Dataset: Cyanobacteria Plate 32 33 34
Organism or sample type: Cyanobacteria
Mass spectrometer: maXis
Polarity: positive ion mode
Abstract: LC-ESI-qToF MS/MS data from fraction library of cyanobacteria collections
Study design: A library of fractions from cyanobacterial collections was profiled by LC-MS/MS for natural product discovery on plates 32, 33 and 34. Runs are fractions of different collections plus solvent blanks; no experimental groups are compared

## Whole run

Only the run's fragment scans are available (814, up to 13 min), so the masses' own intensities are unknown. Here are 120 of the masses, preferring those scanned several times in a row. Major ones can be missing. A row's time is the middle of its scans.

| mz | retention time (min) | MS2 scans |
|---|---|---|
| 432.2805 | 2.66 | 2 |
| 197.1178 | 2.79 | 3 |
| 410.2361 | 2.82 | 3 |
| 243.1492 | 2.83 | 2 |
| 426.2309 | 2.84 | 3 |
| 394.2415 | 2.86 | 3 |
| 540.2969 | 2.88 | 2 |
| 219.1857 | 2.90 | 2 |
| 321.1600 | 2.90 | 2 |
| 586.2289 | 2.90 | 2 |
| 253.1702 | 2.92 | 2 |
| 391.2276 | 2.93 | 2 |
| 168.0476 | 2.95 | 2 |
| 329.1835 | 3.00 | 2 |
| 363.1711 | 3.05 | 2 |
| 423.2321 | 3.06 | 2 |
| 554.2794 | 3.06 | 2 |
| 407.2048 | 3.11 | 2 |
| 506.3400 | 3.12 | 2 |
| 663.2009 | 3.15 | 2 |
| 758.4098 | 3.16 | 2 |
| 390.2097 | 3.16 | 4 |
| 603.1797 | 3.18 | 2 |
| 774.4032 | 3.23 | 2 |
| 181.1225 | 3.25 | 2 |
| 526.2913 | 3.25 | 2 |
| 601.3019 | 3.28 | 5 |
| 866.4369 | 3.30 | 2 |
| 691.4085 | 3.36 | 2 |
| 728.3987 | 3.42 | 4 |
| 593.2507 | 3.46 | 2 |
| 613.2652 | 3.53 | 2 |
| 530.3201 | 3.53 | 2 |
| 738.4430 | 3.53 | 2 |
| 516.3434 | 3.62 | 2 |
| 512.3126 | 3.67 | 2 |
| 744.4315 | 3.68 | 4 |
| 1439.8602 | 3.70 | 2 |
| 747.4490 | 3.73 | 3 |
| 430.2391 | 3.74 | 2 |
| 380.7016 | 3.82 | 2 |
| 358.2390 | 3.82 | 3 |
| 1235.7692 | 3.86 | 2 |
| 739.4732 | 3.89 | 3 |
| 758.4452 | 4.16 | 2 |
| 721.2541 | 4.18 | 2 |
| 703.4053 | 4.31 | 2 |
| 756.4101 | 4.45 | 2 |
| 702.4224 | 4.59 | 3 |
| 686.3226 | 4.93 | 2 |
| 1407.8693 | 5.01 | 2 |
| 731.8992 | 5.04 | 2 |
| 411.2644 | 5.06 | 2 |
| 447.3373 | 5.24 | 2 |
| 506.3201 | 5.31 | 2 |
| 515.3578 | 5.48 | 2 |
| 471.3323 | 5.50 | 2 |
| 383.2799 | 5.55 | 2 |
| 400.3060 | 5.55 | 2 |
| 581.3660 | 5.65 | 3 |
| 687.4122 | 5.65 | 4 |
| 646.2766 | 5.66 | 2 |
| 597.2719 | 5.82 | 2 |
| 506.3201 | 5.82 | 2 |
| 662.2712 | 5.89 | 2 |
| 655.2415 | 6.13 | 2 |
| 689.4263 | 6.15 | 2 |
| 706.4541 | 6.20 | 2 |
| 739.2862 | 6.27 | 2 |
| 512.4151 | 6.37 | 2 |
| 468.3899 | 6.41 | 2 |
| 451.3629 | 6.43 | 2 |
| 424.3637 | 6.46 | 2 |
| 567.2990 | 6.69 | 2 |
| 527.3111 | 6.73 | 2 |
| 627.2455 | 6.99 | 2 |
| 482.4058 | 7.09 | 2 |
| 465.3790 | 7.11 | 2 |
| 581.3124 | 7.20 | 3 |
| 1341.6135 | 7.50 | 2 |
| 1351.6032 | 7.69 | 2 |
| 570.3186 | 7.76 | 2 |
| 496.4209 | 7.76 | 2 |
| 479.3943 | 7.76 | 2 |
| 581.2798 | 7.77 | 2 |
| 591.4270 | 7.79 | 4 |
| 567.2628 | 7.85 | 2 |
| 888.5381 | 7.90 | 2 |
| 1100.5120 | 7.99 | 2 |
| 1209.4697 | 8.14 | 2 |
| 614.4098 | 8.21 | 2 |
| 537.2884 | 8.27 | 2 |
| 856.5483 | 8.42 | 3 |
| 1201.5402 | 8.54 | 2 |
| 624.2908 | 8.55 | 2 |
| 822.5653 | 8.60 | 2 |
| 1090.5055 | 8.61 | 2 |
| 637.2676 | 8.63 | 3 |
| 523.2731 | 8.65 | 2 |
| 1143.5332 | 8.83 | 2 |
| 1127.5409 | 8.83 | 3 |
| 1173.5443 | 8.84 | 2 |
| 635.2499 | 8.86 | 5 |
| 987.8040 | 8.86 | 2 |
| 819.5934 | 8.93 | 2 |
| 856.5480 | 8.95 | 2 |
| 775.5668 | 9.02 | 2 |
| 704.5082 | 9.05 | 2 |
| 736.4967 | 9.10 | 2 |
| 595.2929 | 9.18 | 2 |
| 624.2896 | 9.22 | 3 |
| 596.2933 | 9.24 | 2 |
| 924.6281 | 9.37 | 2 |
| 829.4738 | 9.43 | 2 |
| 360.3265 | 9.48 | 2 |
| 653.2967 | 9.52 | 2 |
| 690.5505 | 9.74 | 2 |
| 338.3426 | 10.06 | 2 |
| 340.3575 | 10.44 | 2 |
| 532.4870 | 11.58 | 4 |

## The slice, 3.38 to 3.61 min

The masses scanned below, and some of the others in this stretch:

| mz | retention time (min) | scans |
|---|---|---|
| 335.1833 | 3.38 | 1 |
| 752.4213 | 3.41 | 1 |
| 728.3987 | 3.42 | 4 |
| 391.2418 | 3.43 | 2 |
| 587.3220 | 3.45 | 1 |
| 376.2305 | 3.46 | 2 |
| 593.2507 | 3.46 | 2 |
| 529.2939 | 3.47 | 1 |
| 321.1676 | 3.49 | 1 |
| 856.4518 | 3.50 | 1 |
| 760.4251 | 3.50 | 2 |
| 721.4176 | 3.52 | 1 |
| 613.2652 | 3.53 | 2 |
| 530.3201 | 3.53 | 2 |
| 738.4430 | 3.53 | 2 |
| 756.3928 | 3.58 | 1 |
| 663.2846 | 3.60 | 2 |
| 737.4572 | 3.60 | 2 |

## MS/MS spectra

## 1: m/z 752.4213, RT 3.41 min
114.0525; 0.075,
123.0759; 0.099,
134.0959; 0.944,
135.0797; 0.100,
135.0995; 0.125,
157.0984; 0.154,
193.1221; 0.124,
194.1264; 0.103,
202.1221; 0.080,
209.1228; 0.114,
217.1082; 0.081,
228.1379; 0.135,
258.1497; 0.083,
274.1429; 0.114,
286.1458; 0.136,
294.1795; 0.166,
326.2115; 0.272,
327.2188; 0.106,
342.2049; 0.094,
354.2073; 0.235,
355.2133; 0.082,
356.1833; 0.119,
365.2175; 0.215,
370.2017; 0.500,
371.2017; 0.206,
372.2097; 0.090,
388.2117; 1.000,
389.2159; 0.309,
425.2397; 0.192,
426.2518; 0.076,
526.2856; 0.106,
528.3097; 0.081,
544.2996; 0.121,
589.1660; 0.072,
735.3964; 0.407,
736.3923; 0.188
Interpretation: C40H58N5O9+; most likely C40H57N5O9 as [M+H]+. No structure assigned. (p = 0.71).
Possible structures for C40H57N5O9 [M+H]+ (probability): COc1ccc(CC(C(N)=O)N(C)C(=O)C(C)N(C)C(=O)C(C)NC(=O)C(Cc2ccccc2)N(C)C(=O)C(C)CC(CCCCC(C)=O)C(=O)O)cc1 (in silico) 11%; COc1ccc(CC(C(N)=O)N(C)C(=O)C(C)N(C)C(=O)C(C)NC(=O)C(Cc2ccccc2)N(C)C(=O)C(C)CC(C)CCCCC(=O)C(=O)O)cc1 (in silico) 7%; other 82%
Assigned peaks: 736.3923 C39H54N5O9+ loss of CH4; 735.3964 C40H55N4O9+ loss of NH3; 526.2856 C24H40N5O8+; 425.2397 C20H33N4O6+; 372.2097 C12H30N5O8+; 354.2073 C22H28NO3+; 342.2049 C21H28NO3+; 327.2188 C19H27N4O+; 326.2115 C21H28NO2+; 294.1795 C15H24N3O3+; 286.1458 C20H18N2+•; 274.1429 C16H20NO3+; 258.1497 C16H20NO2+; 228.1379 C15H18NO+; 202.1221 C13H16NO+; 193.1221 C12H17O2+; 135.0797 C9H11O+; 134.0959 C9H12N+; 123.0759 C3H11N2O3+

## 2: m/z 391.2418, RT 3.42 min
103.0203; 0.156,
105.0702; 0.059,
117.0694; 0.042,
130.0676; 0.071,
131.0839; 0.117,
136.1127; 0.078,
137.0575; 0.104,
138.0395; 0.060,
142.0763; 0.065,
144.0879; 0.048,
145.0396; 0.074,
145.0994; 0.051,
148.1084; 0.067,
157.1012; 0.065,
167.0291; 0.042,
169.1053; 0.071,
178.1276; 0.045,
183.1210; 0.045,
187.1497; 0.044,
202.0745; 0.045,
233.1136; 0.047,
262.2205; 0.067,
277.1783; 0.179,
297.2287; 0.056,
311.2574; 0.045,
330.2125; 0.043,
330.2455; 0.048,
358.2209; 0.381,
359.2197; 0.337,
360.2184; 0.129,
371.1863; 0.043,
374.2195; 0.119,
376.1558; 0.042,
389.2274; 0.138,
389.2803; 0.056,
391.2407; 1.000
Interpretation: Fragments with one fitting formula: 157.1012 C12H13+, 136.1127 C9H14N+, 117.0694 C9H9+, 105.0702 C8H9+. No formula scored well. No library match.

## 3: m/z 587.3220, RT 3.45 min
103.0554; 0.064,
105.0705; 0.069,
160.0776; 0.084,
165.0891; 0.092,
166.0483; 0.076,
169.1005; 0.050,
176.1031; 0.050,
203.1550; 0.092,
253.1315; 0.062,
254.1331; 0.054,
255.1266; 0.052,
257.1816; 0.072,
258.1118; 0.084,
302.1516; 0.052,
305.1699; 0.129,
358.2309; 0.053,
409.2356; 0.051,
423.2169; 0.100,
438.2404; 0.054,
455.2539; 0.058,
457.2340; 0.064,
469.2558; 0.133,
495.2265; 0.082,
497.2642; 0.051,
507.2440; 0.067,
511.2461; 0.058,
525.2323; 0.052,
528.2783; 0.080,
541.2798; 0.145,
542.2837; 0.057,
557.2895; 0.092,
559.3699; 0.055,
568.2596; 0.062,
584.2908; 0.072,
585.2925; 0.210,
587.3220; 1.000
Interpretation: Neutral losses: C2H6O to 541.2798. Fragments with one fitting formula: 169.1005 C13H13+, 105.0705 C8H9+. No formula scored well. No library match.

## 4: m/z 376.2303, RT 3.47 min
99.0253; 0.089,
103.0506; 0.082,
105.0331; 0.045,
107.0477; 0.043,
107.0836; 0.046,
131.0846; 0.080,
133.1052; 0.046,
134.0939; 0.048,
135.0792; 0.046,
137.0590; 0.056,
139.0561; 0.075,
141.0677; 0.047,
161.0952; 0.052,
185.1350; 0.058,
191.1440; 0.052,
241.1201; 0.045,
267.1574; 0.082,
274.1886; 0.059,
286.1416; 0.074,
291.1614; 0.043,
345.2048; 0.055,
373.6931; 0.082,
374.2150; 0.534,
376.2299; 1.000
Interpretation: Ion formula probably C22H34NO2S+. A better scan would help confirm this.

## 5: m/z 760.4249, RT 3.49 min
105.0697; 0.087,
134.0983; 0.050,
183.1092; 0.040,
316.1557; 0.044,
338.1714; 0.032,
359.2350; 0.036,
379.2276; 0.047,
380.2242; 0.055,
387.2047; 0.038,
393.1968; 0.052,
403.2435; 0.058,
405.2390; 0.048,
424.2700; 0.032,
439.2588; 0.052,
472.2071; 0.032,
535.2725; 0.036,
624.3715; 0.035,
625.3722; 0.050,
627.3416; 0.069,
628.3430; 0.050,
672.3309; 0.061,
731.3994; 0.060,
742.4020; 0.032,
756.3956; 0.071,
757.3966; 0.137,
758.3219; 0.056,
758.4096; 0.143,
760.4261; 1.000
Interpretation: C40H59N5NaO8+; most likely C40H59N5O8 as [M+Na]+. No structure assigned. This ion alone may not settle the call. (p = 0.87).
Assigned peaks: 760.4261 precursor; 731.3994 C39H56N4NaO8+ loss of CH3N; 379.2276 C25H31O3+; 105.0697 C8H9+

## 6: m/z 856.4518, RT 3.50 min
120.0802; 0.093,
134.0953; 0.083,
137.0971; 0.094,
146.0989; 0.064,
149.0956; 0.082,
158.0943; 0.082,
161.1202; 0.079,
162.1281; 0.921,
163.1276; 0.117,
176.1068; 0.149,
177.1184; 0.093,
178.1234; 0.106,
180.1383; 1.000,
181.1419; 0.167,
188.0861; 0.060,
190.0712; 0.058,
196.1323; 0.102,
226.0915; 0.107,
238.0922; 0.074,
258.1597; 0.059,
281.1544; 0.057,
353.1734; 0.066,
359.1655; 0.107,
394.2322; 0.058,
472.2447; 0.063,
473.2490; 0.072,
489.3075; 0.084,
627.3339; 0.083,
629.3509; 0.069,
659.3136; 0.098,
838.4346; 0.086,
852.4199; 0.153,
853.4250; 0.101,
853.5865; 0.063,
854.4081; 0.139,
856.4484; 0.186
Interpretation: Fragments with one fitting formula: 162.1281 C11H16N+, 137.0971 C9H13O+, 120.0802 C8H10N+. No formula scored well. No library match.

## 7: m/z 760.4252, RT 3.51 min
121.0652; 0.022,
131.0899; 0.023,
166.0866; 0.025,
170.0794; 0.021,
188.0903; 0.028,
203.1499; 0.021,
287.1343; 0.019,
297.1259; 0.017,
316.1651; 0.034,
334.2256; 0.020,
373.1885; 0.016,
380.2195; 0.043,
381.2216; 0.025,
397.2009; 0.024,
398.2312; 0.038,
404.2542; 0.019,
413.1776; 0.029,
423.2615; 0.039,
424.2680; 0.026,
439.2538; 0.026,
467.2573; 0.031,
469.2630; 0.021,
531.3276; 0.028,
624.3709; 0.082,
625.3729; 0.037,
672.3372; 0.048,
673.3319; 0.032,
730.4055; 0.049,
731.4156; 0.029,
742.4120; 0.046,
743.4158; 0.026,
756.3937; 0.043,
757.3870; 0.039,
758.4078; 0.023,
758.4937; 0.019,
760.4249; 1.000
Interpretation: C40H59N5NaO8+; most likely C40H59N5O8 as [M+Na]+. No structure assigned. (p = 0.89). Class: Carboxylic acids and derivatives. This ion alone may not settle the call.
Assigned peaks: 760.4249 precursor; 742.4120 C40H57N5NaO7+ loss of H2O; 673.3319 C36H48N3NaO8+•; 672.3372 C35H47N5NaO7+ loss of C5H12O; 203.1499 C8H19N4O2+; 170.0794 C6H13NNaO3+; 166.0866 C9H12NO2+; 121.0652 C8H9O+

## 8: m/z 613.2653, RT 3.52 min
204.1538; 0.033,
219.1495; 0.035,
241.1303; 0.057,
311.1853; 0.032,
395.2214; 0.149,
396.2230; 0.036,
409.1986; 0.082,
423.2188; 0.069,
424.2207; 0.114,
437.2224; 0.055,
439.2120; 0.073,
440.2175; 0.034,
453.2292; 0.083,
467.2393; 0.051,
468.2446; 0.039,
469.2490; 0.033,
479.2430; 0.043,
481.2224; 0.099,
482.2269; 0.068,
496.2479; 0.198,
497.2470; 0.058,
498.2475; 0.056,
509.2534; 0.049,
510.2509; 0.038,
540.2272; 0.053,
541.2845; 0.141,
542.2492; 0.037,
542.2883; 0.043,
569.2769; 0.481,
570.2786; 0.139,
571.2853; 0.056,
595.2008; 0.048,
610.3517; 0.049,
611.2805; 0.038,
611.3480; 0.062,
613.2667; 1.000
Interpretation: Neutral losses: CO2 to 569.2769, C5H8O4 to 481.2224. No formula scored well. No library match.

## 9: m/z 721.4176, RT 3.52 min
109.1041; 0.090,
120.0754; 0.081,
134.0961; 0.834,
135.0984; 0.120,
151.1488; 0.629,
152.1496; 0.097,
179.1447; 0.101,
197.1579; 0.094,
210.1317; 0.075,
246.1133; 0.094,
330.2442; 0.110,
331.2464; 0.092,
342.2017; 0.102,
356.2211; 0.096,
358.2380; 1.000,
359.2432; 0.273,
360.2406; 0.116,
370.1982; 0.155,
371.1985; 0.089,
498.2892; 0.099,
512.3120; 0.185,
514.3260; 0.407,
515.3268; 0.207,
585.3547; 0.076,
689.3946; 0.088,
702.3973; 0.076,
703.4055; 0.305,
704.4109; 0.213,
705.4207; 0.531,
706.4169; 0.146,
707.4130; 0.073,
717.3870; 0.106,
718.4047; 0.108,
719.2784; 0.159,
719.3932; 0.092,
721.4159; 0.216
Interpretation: Composition C40H57N4O8+; not identified further. This ion alone may not settle the call. (p = 0.92).
Assigned peaks: 721.4159 precursor; 704.4109 C40H56N4O7+•; 703.4055 C40H55N4O7+ loss of H2O; 689.3946 C39H53N4O7+ loss of CH4O; 515.3268 C33H43N2O3+; 514.3260 C29H44N3O5+; 512.3120 C29H42N3O5+; 370.1982 C17H28N3O6+; 358.2380 C22H32NO3+; 356.2211 C22H30NO3+; 342.2017 C16H28N3O5+; 330.2442 C21H32NO2+; 246.1133 C14H16NO3+; 151.1488 C11H19+; 134.0961 C9H12N+

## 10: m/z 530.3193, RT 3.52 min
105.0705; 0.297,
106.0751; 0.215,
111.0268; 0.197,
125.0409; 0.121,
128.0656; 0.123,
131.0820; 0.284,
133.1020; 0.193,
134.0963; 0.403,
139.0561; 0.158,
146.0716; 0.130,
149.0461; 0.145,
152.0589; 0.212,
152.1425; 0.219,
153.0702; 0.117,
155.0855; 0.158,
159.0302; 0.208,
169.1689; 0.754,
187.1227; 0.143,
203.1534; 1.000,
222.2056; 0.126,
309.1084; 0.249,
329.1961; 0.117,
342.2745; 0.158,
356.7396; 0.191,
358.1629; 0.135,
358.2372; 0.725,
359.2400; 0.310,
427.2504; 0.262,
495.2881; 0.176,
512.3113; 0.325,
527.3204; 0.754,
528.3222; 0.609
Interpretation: Fragments with one fitting formula: 169.1689 C10H21N2+, 155.0855 C12H11+, 134.0963 C9H12N+, 133.1020 C10H13+, 105.0705 C8H9+. No formula scored well. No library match.

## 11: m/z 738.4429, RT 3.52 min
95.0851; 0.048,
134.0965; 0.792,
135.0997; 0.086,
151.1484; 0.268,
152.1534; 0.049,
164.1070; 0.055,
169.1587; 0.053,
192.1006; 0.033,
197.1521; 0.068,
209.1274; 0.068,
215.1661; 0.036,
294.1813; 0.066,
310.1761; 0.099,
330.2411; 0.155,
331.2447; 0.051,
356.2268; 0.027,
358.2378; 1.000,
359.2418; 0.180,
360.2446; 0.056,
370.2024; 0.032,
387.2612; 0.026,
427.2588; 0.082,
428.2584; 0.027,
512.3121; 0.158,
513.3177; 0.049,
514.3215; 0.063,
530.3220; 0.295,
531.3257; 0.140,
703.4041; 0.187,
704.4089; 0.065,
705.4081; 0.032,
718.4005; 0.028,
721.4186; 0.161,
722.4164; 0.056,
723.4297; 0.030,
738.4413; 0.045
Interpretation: Elutes with scan 5, and the two masses fit one molecule, C40H59N5O8, as [M+Na]+ there and [M+H]+ here. So this ion is probably C40H60N5O8+.
Assigned peaks: 738.4413 precursor; 721.4186 C40H57N4O8+ loss of NH3; 530.3220 C29H44N3O6+; 514.3215 C24H44N5O7+; 358.2378 C22H32NO3+; 310.1761 C15H24N3O4+; 294.1813 C15H24N3O3+; 209.1274 C11H17N2O2+; 169.1587 C11H21O+; 164.1070 C10H14NO+; 151.1484 C11H19+; 134.0965 C9H12N+

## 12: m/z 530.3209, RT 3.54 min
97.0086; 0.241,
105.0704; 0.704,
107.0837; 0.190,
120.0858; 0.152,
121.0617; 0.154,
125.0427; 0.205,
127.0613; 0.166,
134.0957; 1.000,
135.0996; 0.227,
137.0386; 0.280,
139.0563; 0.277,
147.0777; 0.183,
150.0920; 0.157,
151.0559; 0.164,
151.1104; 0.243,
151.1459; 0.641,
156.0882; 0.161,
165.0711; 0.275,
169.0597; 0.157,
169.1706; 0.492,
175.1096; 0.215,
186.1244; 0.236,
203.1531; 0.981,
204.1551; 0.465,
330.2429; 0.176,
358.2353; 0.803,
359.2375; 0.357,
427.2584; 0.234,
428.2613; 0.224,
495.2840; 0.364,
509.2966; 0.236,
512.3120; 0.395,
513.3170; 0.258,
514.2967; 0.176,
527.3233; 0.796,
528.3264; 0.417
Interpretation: Neutral losses: H2O to 512.3120, H2O + NH3 to 495.2840. Fragments with one fitting formula: 169.1706 C10H21N2+, 150.0920 C9H12NO+, 134.0957 C9H12N+, 105.0704 C8H9+. No formula scored well. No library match.

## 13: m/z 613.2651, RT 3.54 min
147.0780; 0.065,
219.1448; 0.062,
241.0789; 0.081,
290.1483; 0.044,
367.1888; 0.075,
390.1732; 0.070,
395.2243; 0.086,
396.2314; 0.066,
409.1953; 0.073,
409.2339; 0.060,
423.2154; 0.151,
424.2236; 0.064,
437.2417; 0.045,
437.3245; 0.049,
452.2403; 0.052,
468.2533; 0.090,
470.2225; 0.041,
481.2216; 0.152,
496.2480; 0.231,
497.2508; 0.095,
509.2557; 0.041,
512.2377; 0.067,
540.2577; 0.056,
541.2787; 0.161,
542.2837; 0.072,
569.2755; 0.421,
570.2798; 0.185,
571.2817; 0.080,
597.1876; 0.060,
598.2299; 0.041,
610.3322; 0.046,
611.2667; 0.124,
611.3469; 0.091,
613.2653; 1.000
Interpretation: Neutral losses: CO2 to 569.2755, C5H8O4 to 481.2216. No formula scored well. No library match.

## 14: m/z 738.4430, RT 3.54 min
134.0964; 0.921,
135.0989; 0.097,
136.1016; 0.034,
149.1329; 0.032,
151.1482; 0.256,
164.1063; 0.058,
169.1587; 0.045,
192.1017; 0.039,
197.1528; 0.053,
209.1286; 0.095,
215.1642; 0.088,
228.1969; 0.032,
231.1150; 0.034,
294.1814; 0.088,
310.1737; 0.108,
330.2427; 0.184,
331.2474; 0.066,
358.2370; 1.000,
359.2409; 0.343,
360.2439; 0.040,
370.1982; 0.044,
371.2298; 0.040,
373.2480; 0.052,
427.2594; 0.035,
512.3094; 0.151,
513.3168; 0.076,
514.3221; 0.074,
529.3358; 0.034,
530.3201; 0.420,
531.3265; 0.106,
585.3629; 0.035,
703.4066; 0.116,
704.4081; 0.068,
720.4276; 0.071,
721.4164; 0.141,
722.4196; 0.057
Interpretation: Elutes with scan 5, and the two masses fit one molecule, C40H59N5O8, as [M+Na]+ there and [M+H]+ here. So this ion is probably C40H60N5O8+.
Assigned peaks: 721.4164 C40H57N4O8+ loss of NH3; 514.3221 C24H44N5O7+; 358.2370 C22H32NO3+; 330.2427 C21H32NO2+; 294.1814 C15H24N3O3+; 215.1642 C12H23O3+; 209.1286 C11H17N2O2+; 197.1528 C12H21O2+; 169.1587 C11H21O+; 164.1063 C10H14NO+; 151.1482 C11H19+; 134.0964 C9H12N+

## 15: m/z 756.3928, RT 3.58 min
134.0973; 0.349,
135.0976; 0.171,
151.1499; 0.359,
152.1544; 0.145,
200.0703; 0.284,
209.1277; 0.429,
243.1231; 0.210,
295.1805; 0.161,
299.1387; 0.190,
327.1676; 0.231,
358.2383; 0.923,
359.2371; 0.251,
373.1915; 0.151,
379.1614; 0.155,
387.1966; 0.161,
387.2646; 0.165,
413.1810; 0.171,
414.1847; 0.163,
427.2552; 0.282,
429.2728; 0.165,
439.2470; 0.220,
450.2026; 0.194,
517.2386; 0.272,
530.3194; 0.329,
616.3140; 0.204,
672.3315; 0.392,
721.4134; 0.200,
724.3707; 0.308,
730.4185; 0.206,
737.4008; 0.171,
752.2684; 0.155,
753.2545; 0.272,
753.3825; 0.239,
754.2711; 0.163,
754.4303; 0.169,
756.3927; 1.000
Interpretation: Fragments with one fitting formula: 134.0973 C9H12N+. No formula scored well. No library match.

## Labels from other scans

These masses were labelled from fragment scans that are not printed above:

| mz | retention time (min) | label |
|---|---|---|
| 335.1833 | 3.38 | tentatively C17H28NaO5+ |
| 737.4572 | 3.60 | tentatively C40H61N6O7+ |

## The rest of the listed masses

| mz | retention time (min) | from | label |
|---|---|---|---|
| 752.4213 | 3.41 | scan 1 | probably C40H57N5O9 [M+H]+ |
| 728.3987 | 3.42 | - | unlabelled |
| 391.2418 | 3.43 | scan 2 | unlabelled |
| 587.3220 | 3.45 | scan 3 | unlabelled |
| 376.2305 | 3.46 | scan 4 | tentatively C22H34NO2S+ |
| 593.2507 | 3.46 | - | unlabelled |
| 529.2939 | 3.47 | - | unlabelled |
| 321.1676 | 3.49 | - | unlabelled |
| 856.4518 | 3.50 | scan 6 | unlabelled |
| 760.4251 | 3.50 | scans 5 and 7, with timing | probably [M+Na]+ of the molecule that gives 738.4430 (C40H59N5O8) |
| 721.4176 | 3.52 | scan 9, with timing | probably [M+H-NH3]+ of the molecule that gives 738.4430 (C40H59N5O8) |
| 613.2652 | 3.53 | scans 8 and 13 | unlabelled |
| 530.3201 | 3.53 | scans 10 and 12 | unlabelled |
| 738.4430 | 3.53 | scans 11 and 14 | probably C40H59N5O8 [M+H]+ |
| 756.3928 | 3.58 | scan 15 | unlabelled |
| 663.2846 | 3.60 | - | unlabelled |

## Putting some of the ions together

- At 3.53 min, 3 masses probably come from one molecule, C40H59N5O8: 738.4430 [M+H]+, 760.4251 [M+Na]+ and 721.4176 [M+H-NH3]+.